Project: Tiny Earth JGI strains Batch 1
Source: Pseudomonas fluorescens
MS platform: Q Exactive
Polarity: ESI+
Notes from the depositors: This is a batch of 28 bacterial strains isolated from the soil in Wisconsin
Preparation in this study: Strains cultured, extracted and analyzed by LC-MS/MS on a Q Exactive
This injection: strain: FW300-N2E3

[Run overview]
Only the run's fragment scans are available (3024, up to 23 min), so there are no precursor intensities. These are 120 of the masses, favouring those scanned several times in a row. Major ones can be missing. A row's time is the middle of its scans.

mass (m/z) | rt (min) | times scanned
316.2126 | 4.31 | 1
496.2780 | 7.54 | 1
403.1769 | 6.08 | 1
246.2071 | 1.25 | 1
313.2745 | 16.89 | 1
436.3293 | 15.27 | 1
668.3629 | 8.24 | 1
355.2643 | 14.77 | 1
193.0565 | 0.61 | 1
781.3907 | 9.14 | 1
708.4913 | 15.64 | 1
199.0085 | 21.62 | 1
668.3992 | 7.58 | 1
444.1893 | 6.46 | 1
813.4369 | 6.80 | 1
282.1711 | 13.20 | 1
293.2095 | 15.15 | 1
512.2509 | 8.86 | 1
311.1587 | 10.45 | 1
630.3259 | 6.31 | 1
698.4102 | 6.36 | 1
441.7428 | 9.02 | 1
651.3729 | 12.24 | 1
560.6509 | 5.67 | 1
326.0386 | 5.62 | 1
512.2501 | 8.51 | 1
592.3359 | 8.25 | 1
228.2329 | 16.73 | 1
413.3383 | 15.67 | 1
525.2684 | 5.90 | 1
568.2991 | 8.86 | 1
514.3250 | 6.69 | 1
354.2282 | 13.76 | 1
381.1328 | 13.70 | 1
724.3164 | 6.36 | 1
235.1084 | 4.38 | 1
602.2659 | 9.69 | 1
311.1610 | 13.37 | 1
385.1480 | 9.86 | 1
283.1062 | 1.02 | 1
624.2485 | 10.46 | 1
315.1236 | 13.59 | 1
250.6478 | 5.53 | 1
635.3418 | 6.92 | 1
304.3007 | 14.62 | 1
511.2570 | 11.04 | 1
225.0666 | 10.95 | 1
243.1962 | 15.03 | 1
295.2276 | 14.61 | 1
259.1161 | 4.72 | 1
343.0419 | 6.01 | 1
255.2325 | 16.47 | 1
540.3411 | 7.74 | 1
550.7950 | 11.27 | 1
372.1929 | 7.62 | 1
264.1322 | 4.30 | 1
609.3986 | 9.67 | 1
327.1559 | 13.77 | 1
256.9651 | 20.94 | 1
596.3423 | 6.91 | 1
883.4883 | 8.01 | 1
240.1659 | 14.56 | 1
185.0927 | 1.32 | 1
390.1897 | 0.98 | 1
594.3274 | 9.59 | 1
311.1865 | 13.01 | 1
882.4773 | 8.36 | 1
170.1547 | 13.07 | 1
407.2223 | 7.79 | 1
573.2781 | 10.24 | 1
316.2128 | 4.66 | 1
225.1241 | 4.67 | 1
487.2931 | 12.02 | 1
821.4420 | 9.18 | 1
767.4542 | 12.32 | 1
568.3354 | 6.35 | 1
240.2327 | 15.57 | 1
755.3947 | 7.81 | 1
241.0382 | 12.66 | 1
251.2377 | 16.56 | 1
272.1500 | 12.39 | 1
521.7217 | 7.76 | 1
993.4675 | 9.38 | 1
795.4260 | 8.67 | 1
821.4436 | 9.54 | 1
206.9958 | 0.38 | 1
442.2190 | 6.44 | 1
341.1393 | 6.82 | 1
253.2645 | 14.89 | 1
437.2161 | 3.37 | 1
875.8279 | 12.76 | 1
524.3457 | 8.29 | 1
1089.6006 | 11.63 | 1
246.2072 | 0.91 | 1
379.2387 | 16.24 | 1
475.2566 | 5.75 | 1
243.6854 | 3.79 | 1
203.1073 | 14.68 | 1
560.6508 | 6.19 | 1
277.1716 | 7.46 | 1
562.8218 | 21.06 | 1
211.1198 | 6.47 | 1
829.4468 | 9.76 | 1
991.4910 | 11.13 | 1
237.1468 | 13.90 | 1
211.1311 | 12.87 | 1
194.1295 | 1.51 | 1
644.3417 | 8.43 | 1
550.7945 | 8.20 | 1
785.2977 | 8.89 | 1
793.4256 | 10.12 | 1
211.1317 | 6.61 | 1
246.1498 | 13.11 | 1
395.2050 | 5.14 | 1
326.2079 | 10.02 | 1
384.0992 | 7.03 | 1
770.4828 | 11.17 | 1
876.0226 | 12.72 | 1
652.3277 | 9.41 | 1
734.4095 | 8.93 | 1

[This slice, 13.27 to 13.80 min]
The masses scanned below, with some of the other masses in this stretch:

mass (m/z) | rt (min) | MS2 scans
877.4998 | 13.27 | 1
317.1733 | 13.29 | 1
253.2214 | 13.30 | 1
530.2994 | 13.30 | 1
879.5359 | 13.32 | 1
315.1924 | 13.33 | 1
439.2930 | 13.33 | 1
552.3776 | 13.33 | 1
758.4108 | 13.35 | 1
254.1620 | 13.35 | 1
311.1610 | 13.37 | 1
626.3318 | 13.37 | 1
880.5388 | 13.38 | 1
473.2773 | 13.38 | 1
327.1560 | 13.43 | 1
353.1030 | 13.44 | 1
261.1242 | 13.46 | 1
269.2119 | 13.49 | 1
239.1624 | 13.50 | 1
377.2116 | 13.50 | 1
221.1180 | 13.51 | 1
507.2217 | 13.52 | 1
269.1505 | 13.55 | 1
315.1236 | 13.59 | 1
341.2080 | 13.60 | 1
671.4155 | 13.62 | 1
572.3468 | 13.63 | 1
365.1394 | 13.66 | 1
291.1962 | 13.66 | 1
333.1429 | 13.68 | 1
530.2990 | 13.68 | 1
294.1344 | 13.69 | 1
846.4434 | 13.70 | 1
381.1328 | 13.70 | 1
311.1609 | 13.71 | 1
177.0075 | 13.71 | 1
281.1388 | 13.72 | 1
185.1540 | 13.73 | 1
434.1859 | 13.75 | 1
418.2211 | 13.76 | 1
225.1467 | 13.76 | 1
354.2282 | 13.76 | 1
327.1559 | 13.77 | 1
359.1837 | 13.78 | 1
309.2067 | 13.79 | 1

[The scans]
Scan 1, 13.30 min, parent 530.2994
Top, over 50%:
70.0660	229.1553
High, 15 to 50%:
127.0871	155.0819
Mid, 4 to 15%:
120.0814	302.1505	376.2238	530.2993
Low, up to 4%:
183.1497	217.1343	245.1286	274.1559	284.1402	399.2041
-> C27H40N5O6+; most likely C27H39N5O6 as [M+H]+. No structure assigned. Likely class: Polypeptides.
Chance of each structure for C27H39N5O6 [M+H]+:
- CCC(C)C(NC(=O)C1CCCN1C(=O)C(Cc1ccccc1)NC(=O)C1CCCN1C(=O)CN)C(=O)O (49%)
- CC(C)CC(NC(=O)C1CCCN1C(=O)C(Cc1ccccc1)NC(=O)C1CCCN1C(=O)CN)C(=O)O (21%)
- not listed (30%)
Fragment ions:
- 70.0660 = C4H8N+
- 120.0814 = C8H10N+
- 127.0871 = C6H11N2O+
- 155.0819 = C7H11N2O2+
- 229.1553 = C11H21N2O3+
- 302.1505 = C16H20N3O3+
- 376.2238 = C20H30N3O4+
- 530.2993 = C27H40N5O6+ (precursor)

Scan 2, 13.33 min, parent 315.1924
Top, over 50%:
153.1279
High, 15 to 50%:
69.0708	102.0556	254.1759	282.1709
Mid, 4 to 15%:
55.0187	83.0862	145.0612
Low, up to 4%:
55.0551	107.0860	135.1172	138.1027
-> C15H27N2O5+; most likely C15H26N2O5 as [M+H]+. No structure assigned.
Fragment ions:
- 55.0187 = C3H3O+
- 69.0708 = C5H9+
- 83.0862 = C6H11+
- 102.0556 = C4H8NO2+
- 145.0612 = C5H9N2O3+
- 153.1279 = C10H17O+
- 254.1759 = C14H24NO3+ (loss of CH3NO2)

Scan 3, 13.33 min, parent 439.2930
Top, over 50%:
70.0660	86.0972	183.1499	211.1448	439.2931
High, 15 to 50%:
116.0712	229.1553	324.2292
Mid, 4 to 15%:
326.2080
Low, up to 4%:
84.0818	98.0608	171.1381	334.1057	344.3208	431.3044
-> C22H39N4O5+; most likely C22H38N4O5 as [M+H]+. No structure assigned. Likely class: Polypeptides.
Chance of each structure for C22H38N4O5 [M+H]+:
- CC(C)CC(N)C(=O)N1CCCC1C(=O)NC(CC(C)C)C(=O)N1CCCC1C(=O)O (in silico) (7%)
- CCC(C)C(N)C(=O)N1CCCC1C(=O)NC(CC(C)C)C(=O)N1CCCC1C(=O)O (in silico) (4%)
- CCC(C)C(NC(=O)C1CCCN1C(=O)C(N)CC(C)C)C(=O)N1CCCC1C(=O)O (in silico) (3%)
- not listed (86%)
Fragment ions:
- 70.0660 = C4H8N+
- 86.0972 = C5H12N+
- 116.0712 = C5H10NO2+
- 183.1499 = C10H19N2O+
- 211.1448 = C11H19N2O2+
- 229.1553 = C11H21N2O3+
- 324.2292 = C17H30N3O3+
- 326.2080 = C16H28N3O4+
- 439.2931 = C22H39N4O5+ (precursor)

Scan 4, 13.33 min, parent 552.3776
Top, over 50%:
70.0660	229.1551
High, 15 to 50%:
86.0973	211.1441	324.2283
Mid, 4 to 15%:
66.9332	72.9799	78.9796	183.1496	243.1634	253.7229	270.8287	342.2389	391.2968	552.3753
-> C28H50N5O6+; most likely C28H49N5O6 as [M+H]+. No structure assigned. Likely class: Carboxylic acids and derivatives.
Chance of each structure for C28H49N5O6 [M+H]+:
- CC(C)CC(N)C(=O)N1CCCC1C(=O)NC(CC(C)C)C(=O)N1CCCC1C(=O)NC(CC(C)C)C(=O)O (22%)
- CCC(C)C(N)C(=O)N1CCCC1C(=O)NC(C(=O)N1CCCC1C(=O)NC(C(=O)O)C(C)CC)C(C)CC (in silico) (14%)
- not listed (64%)
Fragment ions:
- 70.0660 = C4H8N+
- 86.0973 = C5H12N+
- 183.1496 = C10H19N2O+
- 211.1441 = C11H19N2O2+
- 229.1551 = C11H21N2O3+
- 391.2968 = C23H39N2O3+
- 552.3753 = C28H50N5O6+ (precursor)

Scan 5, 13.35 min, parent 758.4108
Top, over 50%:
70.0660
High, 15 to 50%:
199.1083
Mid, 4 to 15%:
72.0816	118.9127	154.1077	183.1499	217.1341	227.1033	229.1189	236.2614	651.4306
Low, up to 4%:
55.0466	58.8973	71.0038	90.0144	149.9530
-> C37H56N7O10+; most likely C37H55N7O10 as [M+H]+. No structure assigned. Likely class: Carboxylic acids and derivatives.
Chance of each structure for C37H55N7O10 [M+H]+:
- CC(NC(=O)C(N)C(C)C)C(=O)N1CCCC1C(=O)NC(Cc1ccccc1)C(=O)N1CCCC1C(=O)NC(CCC(=O)O)C(=O)NC(C(=O)O)C(C)C (in silico) (17%)
- not listed (83%)
Fragment ions:
- 70.0660 = C4H8N+
- 72.0816 = C4H10N+
- 183.1499 = C10H19N2O+
- 199.1083 = C9H15N2O3+
- 217.1341 = C13H17N2O+
- 227.1033 = C10H15N2O4+
- 229.1189 = C10H17N2O4+

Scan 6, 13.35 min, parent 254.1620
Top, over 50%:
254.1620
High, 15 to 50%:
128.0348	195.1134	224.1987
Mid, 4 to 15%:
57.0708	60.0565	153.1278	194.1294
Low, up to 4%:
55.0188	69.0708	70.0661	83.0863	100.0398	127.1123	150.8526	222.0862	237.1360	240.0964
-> C11H20N5O2+; most likely C11H19N5O2 as [M+H]+. No structure assigned.
Chance of each structure for C11H19N5O2 [M+H]+:
- Verpacamide A, NC(N)=NCCCC1NC(=O)C2CCCN2C1=O (46%)
- not listed (54%)
Fragment ions:
- 55.0188 = C3H3O+
- 57.0708 = C4H9+
- 69.0708 = C5H9+
- 83.0863 = C6H11+
- 100.0398 = C4H6NO2+
- 194.1294 = C10H16N3O+ (loss of CH4N2O)
- 195.1134 = C10H15N2O2+ (loss of CH5N3)
- 254.1620 = C11H20N5O2+ (precursor)

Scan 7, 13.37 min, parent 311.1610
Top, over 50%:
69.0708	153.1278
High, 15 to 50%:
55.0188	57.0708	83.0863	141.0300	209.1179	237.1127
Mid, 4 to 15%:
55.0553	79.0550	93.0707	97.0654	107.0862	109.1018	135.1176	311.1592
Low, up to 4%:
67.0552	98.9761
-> Tentative composition C15H23N2O5+. This spectrum alone may not be enough to confirm it.
Fragment ions:
- 55.0188 = C3H3O+
- 55.0553 = C4H7+
- 57.0708 = C4H9+
- 69.0708 = C5H9+
- 79.0550 = C6H7+
- 83.0863 = C6H11+
- 93.0707 = C7H9+
- 97.0654 = C6H9O+
- 107.0862 = C8H11+
- 109.1018 = C8H13+
- 135.1176 = C10H15+
- 141.0300 = C5H5N2O3+
- 153.1278 = C10H17O+
- 209.1179 = C12H17O3+
- 237.1127 = C13H17O4+ (loss of C2H6N2O)
- 311.1592 = C15H23N2O5+ (precursor)

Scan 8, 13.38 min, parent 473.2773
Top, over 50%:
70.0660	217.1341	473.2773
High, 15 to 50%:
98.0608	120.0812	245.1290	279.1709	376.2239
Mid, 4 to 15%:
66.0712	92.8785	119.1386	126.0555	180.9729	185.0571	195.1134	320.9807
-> C25H37N4O5+; most likely C25H36N4O5 as [M+H]+. No structure assigned. Likely class: Polypeptides.
Chance of each structure for C25H36N4O5 [M+H]+:
- CC(C)CC(NC(=O)C(Cc1ccccc1)NC(=O)C1CCCN1C(=O)C1CCCN1)C(=O)O (in silico) (16%)
- CCC(C)C(NC(=O)C(Cc1ccccc1)NC(=O)C1CCCN1C(=O)C1CCCN1)C(=O)O (in silico) (7%)
- not listed (77%)
Fragment ions:
- 70.0660 = C4H8N+
- 98.0608 = C5H8NO+
- 120.0812 = C8H10N+
- 126.0555 = C6H8NO2+
- 185.0571 = C7H9N2O4+
- 195.1134 = C10H15N2O2+
- 217.1341 = C13H17N2O+
- 245.1290 = C14H17N2O2+
- 279.1709 = C15H23N2O3+
- 376.2239 = C20H30N3O4+ (loss of C5H7NO)
- 473.2773 = C25H37N4O5+ (precursor)

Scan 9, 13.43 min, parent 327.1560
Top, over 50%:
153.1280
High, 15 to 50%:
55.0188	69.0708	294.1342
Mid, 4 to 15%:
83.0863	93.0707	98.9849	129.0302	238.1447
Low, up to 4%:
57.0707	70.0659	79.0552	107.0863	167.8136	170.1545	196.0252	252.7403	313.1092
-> Tentative composition C15H23N2O6+. This spectrum alone may not be enough to confirm it.
Fragment ions:
- 55.0188 = C3H3O+
- 69.0708 = C5H9+
- 83.0863 = C6H11+
- 93.0707 = C7H9+
- 129.0302 = C4H5N2O3+
- 153.1280 = C10H17O+
- 238.1447 = C13H20NO3+ (loss of C2H3NO3)

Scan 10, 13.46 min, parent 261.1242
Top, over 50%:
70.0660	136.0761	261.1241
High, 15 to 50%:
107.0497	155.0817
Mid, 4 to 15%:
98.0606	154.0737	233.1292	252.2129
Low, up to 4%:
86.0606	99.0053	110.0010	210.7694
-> [M+H]+ of cyclo(tyrosyl-prolyl) (C14H16N2O3); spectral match. O=C1C(Cc2ccc(O)cc2)N=C(O)C2CCCN12. Belongs to Organic acids and derivatives > Carboxylic acids and derivatives.
Fragment ions:
- 70.0660 = C4H8N+ pyrrolinium (proline/pyrrolidine immonium)
- 98.0606 = C5H8NO+
- 107.0497 = C7H7O+ hydroxybenzyl
- 136.0761 = C8H10NO+ tyrosine immonium
- 155.0817 = C7H11N2O2+
- 233.1292 = C13H17N2O2+ (loss of CO)
- 261.1241 = C14H17N2O3+ (precursor)

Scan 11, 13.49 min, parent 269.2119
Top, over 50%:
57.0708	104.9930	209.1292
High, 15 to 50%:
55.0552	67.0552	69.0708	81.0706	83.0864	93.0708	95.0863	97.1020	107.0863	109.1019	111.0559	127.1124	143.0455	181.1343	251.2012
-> Composition C16H29O3+; not identified further.
Fragment ions:
- 55.0552 = C4H7+
- 57.0708 = C4H9+
- 67.0552 = C5H7+
- 69.0708 = C5H9+
- 81.0706 = C6H9+
- 83.0864 = C6H11+
- 93.0708 = C7H9+
- 95.0863 = C7H11+
- 97.1020 = C7H13+
- 107.0863 = C8H11+
- 109.1019 = C8H13+
- 127.1124 = C8H15O+
- 251.2012 = C16H27O2+ (loss of H2O)

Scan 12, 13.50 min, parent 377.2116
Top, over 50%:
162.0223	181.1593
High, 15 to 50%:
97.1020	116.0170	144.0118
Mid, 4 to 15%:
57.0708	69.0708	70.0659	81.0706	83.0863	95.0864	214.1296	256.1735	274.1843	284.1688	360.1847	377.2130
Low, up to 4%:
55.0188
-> C17H33N2O5S+; most likely C17H32N2O5S as [M+H]+. No structure assigned. Likely class: Carboxylic acids and derivatives.
Chance of each structure for C17H32N2O5S [M+H]+:
- CCCCCCCCCC(O)CC(=O)NC(CS)C(=O)NCC(=O)O (in silico) (10%)
- not listed (90%)
Fragment ions:
- 57.0708 = C4H9+
- 69.0708 = C5H9+
- 70.0659 = C4H8N+
- 81.0706 = C6H9+
- 83.0863 = C6H11+
- 95.0864 = C7H11+
- 97.1020 = C7H13+
- 116.0170 = C4H6NOS+
- 144.0118 = C5H6NO2S+
- 162.0223 = C5H8NO3S+
- 181.1593 = C12H21O+
- 256.1735 = C14H26NOS+
- 274.1843 = C14H28NO2S+
- 284.1688 = C15H26NO2S+ (loss of C2H7NO3)
- 360.1847 = C17H30NO5S+ (loss of NH3)
- 377.2130 = C17H33N2O5S+ (precursor)

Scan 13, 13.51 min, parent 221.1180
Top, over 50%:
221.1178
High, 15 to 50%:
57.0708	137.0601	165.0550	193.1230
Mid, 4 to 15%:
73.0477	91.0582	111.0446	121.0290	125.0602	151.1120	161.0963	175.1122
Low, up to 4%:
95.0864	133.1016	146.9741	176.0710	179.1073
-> Composition C13H17O3+; not identified further.
Fragment ions:
- 57.0708 = C4H9+
- 95.0864 = C7H11+
- 111.0446 = C6H7O2+
- 121.0290 = C7H5O2+
- 125.0602 = C7H9O2+ (loss of C6H8O)
- 133.1016 = C10H13+ (loss of C3H4O3)
- 137.0601 = C8H9O2+ (loss of C5H8O)
- 151.1120 = C10H15O+ (loss of C3H2O2)
- 161.0963 = C11H13O+ (loss of C2H4O2)
- 165.0550 = C9H9O3+ (loss of C4H8)
- 175.1122 = C12H15O+ (loss of CH2O2)
- 179.1073 = C11H15O2+ (loss of C2H2O)
- 193.1230 = C12H17O2+ (loss of CO)
- 221.1178 = C13H17O3+ (precursor)

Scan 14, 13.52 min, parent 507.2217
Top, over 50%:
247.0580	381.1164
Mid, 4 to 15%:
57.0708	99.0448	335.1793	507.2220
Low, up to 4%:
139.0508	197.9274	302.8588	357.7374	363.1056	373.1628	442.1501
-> Tentative composition C24H36NaO10+.
Fragment ions:
- 57.0708 = C4H9+
- 99.0448 = C5H7O2+
- 247.0580 = C11H12NaO5+
- 381.1164 = C16H22NaO9+
- 507.2220 = C24H36NaO10+ (precursor)

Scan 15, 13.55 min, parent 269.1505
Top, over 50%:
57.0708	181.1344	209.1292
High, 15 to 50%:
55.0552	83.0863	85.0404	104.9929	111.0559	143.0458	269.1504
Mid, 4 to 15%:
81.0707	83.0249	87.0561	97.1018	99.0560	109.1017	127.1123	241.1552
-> C13H21N2O4+; most likely C13H20N2O4 as [M+H]+. No structure assigned. Likely class: Carboxylic acids and derivatives.
Fragment ions:
- 55.0552 = C4H7+
- 57.0708 = C4H9+
- 81.0707 = C6H9+
- 83.0249 = C3H3N2O+
- 83.0863 = C6H11+
- 85.0404 = C3H5N2O+
- 87.0561 = C3H7N2O+
- 97.1018 = C7H13+
- 99.0560 = C4H7N2O+
- 109.1017 = C8H13+
- 111.0559 = C5H7N2O+
- 127.1123 = C8H15O+
- 143.0458 = C5H7N2O3+
- 181.1344 = C10H17N2O+ (loss of C3H4O3)
- 209.1292 = C11H17N2O2+ (loss of C2H4O2)
- 241.1552 = C12H21N2O3+ (loss of CO)
- 269.1504 = C13H21N2O4+ (precursor)

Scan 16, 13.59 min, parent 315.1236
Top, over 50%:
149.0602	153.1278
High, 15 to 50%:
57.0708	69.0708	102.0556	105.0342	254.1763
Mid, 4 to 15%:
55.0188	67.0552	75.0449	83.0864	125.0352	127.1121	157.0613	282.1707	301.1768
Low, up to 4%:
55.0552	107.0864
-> C18H19O5+; most likely C18H18O5 as [M+H]+. No structure assigned.
Chance of each structure for C18H18O5 [M+H]+:
- Diethylene glycol dibenzoate, O=C(OCCOCCOC(=O)c1ccccc1)c1ccccc1 (21%)
- not listed (79%)
Fragment ions:
- 55.0188 = C3H3O+
- 57.0708 = C4H9+
- 67.0552 = C5H7+
- 69.0708 = C5H9+
- 75.0449 = C3H7O2+
- 83.0864 = C6H11+
- 105.0342 = C7H5O+
- 149.0602 = C9H9O2+

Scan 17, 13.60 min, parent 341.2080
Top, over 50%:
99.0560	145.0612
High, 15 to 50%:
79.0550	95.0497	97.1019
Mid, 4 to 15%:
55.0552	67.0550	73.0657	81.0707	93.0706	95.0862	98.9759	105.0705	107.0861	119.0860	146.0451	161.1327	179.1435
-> C17H29N2O5+; most likely C17H28N2O5 as [M+H]+. No structure assigned.
Fragment ions:
- 55.0552 = C4H7+
- 67.0550 = C5H7+
- 73.0657 = C4H9O+
- 79.0550 = C6H7+
- 81.0707 = C6H9+
- 93.0706 = C7H9+
- 95.0497 = C6H7O+
- 95.0862 = C7H11+
- 97.1019 = C7H13+
- 99.0560 = C4H7N2O+
- 105.0705 = C8H9+
- 107.0861 = C8H11+
- 119.0860 = C9H11+
- 145.0612 = C5H9N2O3+
- 146.0451 = C5H8NO4+
- 161.1327 = C12H17+
- 179.1435 = C12H19O+

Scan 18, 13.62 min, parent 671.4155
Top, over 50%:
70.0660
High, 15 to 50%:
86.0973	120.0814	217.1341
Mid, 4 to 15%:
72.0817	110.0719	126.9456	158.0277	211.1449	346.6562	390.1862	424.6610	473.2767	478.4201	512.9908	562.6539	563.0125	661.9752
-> Tentative composition C35H55N6O7+.
Fragment ions:
- 70.0660 = C4H8N+
- 72.0817 = C4H10N+
- 86.0973 = C5H12N+
- 110.0719 = C5H8N3+
- 120.0814 = C8H10N+
- 211.1449 = C11H19N2O2+
- 217.1341 = C13H17N2O+
- 473.2767 = C25H37N4O5+

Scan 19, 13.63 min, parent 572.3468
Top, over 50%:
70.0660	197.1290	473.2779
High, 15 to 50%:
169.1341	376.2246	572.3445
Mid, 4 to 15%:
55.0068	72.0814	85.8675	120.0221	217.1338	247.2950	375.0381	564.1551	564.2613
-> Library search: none. No formula scored well. By mass alone: 169.1341 C9H17N2O+, 72.0814 C4H10N+.

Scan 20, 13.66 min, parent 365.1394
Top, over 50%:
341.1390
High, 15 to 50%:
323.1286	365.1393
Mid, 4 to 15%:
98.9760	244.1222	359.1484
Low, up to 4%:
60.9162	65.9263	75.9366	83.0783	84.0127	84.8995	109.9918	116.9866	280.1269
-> Tentative composition C22H21O5+.

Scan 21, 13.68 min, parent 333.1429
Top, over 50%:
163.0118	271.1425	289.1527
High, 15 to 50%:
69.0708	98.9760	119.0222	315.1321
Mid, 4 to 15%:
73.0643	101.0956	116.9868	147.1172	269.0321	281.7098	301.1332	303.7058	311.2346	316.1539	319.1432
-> Tentative composition C15H22N2NaO5+.
Fragment ions:
- 69.0708 = C5H9+
- 73.0643 = C4H9O+
- 101.0956 = C6H13O+
- 119.0222 = C4H4N2NaO+
- 147.1172 = C11H15+
- 163.0118 = C5H4N2NaO3+
- 271.1425 = C14H20N2NaO2+ (loss of CH2O3)
- 289.1527 = C14H22N2NaO3+ (loss of CO2)
- 315.1321 = C15H20N2NaO4+ (loss of H2O)

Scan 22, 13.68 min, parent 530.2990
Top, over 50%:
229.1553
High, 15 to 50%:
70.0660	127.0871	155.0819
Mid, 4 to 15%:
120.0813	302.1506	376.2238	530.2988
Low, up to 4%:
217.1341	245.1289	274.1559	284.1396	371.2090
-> C27H40N5O6+; most likely C27H39N5O6 as [M+H]+. No structure assigned. Likely class: Polypeptides.
Chance of each structure for C27H39N5O6 [M+H]+:
- CCC(C)C(NC(=O)C1CCCN1C(=O)C(Cc1ccccc1)NC(=O)C1CCCN1C(=O)CN)C(=O)O (49%)
- CC(C)CC(NC(=O)C1CCCN1C(=O)C(Cc1ccccc1)NC(=O)C1CCCN1C(=O)CN)C(=O)O (21%)
- not listed (30%)
Fragment ions:
- 70.0660 = C4H8N+
- 120.0813 = C8H10N+
- 127.0871 = C6H11N2O+
- 155.0819 = C7H11N2O2+
- 229.1553 = C11H21N2O3+
- 302.1506 = C16H20N3O3+
- 376.2238 = C20H30N3O4+
- 530.2988 = C27H40N5O6+ (precursor)

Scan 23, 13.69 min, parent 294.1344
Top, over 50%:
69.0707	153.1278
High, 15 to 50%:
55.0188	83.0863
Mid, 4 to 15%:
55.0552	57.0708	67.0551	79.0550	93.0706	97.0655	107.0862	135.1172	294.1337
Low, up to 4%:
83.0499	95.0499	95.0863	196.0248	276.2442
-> Composition C15H20NO5+; not identified further.
Fragment ions:
- 55.0188 = C3H3O+
- 55.0552 = C4H7+
- 57.0708 = C4H9+
- 67.0551 = C5H7+
- 69.0707 = C5H9+
- 79.0550 = C6H7+
- 83.0863 = C6H11+
- 93.0706 = C7H9+
- 97.0655 = C6H9O+
- 107.0862 = C8H11+
- 135.1172 = C10H15+
- 153.1278 = C10H17O+
- 294.1337 = C15H20NO5+ (precursor)

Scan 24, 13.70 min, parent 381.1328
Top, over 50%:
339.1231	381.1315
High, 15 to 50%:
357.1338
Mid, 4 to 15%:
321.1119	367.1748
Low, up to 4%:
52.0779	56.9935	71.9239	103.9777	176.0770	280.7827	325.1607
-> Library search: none. No formula scored well. Mass differences fit C2H2O to 339.1231, C2H4O2 to 321.1119.

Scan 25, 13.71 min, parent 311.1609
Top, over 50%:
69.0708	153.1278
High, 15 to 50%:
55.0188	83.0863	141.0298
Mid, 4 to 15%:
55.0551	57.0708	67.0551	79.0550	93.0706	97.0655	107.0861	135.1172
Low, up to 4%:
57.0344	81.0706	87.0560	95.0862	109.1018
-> Composition C15H23N2O5+; not identified further. This ion alone may not settle the call.
Fragment ions:
- 55.0188 = C3H3O+
- 55.0551 = C4H7+
- 57.0708 = C4H9+
- 67.0551 = C5H7+
- 69.0708 = C5H9+
- 79.0550 = C6H7+
- 83.0863 = C6H11+
- 93.0706 = C7H9+
- 97.0655 = C6H9O+
- 107.0861 = C8H11+
- 135.1172 = C10H15+
- 141.0298 = C5H5N2O3+
- 153.1278 = C10H17O+

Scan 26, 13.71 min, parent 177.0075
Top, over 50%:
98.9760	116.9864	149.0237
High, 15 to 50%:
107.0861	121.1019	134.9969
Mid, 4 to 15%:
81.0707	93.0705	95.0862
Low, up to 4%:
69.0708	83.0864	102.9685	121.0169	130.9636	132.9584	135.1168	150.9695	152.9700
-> Reads as calcium adduct ion (CaC4H9O5+).

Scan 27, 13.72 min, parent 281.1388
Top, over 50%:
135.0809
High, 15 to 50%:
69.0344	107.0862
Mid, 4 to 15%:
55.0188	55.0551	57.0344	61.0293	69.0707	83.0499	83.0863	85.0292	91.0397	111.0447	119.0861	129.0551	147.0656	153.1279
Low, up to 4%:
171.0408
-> Composition C15H21O5+; not identified further.
Chance of each structure for C15H22O6 [M+H-H2O]+:
- Cc1ccc(C2OC(CO)C(O)C(C(O)CO)O2)cc1C (27%)
- Cc1ccc(C2OCC(O)C(C(O)C(O)CO)O2)cc1C (9%)
- Cc1ccc(C2OCC(O)C(C(O)C(O)CO)O2)c(C)c1 (7%)
- not listed (57%)
Fragment ions:
- 55.0188 = C3H3O+
- 55.0551 = C4H7+
- 57.0344 = C3H5O+
- 61.0293 = C2H5O2+
- 69.0344 = C4H5O+
- 69.0707 = C5H9+
- 83.0499 = C5H7O+
- 83.0863 = C6H11+
- 85.0292 = C4H5O2+
- 91.0397 = C3H7O3+
- 107.0862 = C8H11+
- 111.0447 = C6H7O2+
- 119.0861 = C9H11+
- 129.0551 = C6H9O3+
- 135.0809 = C9H11O+
- 147.0656 = C6H11O4+
- 153.1279 = C10H17O+

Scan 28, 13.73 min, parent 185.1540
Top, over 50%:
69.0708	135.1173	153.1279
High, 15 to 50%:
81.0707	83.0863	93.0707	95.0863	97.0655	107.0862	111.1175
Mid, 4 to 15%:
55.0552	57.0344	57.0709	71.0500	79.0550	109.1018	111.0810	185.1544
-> Composition C11H21O2+; not identified further.
Fragment ions:
- 55.0552 = C4H7+
- 57.0344 = C3H5O+
- 57.0709 = C4H9+
- 69.0708 = C5H9+
- 71.0500 = C4H7O+
- 79.0550 = C6H7+
- 81.0707 = C6H9+
- 83.0863 = C6H11+
- 93.0707 = C7H9+
- 95.0863 = C7H11+ (loss of C4H10O2)
- 97.0655 = C6H9O+ (loss of C5H12O)
- 107.0862 = C8H11+
- 109.1018 = C8H13+ (loss of C3H8O2)
- 111.0810 = C7H11O+ (loss of C4H10O)
- 111.1175 = C8H15+ (loss of C3H6O2)
- 135.1173 = C10H15+
- 153.1279 = C10H17O+ (loss of CH4O)
- 185.1544 = C11H21O2+ (precursor)

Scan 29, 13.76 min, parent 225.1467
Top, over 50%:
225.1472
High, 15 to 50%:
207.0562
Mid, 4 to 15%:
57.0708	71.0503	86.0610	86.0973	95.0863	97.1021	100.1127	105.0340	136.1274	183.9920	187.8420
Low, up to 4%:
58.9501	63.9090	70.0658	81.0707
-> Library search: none. No formula scored well. By mass alone: 100.1127 C6H14N+, 97.1021 C7H13+.

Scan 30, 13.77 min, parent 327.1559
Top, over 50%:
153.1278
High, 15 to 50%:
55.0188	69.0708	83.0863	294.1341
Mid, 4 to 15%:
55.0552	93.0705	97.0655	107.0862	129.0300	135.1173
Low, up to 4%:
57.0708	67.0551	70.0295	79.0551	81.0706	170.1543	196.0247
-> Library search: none. No formula scored well. By mass alone: 153.1278 C10H17O+, 135.1173 C10H15+, 107.0862 C8H11+, 93.0705 C7H9+, 83.0863 C6H11+.

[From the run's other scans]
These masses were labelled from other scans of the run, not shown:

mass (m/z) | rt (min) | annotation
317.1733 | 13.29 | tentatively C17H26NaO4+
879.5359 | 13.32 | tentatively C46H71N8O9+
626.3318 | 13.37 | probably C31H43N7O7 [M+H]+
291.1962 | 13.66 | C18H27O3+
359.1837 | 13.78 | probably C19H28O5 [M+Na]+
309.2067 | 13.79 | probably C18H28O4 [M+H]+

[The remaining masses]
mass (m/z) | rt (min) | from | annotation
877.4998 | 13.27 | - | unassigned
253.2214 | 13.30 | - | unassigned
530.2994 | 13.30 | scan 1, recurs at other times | probably C27H39N5O6 [M+H]+ (perhaps background, or a peak's tail)
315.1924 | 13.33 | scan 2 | probably C15H26N2O5 [M+H]+
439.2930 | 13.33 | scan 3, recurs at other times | probably C22H38N4O5 [M+H]+ (perhaps background, or a peak's tail)
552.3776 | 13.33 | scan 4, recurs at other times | probably C28H49N5O6 [M+H]+ (perhaps background, or a peak's tail)
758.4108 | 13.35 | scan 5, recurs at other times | probably C37H55N7O10 [M+H]+ (perhaps background, or a peak's tail)
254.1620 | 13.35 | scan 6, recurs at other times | probably C11H19N5O2 [M+H]+ (perhaps background, or a peak's tail)
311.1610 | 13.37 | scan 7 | tentatively C15H23N2O5+
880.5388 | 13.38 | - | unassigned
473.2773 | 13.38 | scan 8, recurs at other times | probably C25H36N4O5 [M+H]+ (perhaps background, or a peak's tail)
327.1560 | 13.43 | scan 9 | tentatively C15H23N2O6+
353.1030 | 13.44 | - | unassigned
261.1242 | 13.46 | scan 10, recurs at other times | putatively cyclo(tyrosyl-prolyl), C14H16N2O3 [M+H]+ (perhaps background, or a peak's tail)
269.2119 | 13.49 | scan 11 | C16H29O3+
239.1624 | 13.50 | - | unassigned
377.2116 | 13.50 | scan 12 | probably C17H32N2O5S [M+H]+
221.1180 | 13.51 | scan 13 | C13H17O3+
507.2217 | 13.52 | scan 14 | tentatively C24H36NaO10+
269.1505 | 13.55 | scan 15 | probably C13H20N2O4 [M+H]+
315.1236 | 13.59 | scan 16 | probably C18H18O5 [M+H]+
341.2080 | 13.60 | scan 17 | probably C17H28N2O5 [M+H]+
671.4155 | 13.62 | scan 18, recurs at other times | tentatively C35H55N6O7+ (perhaps background, or a peak's tail)
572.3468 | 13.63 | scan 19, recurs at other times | unassigned (perhaps background, or a peak's tail)
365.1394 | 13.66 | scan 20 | tentatively C22H21O5+
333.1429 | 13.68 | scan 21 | tentatively C15H22N2NaO5+
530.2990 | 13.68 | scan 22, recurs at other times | probably C27H39N5O6 [M+H]+ (perhaps background, or a peak's tail)
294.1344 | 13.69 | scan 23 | C15H20NO5+
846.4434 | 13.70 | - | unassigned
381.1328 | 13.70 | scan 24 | unassigned
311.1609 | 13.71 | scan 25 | probably C15H23N2O5+
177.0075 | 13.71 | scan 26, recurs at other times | probably a calcium adduct ion (perhaps background, or a peak's tail)
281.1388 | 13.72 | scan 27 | C15H21O5+
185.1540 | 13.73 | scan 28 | C11H21O2+
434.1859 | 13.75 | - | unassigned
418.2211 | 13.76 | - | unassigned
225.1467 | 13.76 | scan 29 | unassigned
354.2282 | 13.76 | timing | probably [M+NH4]+ of the molecule that gives 359.1837 (C19H28O5)
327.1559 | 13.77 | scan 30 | unassigned

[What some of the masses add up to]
- At 13.78 min, 2 masses probably come from one molecule, C19H28O5: 359.1837 [M+Na]+ and 354.2282 [M+NH4]+.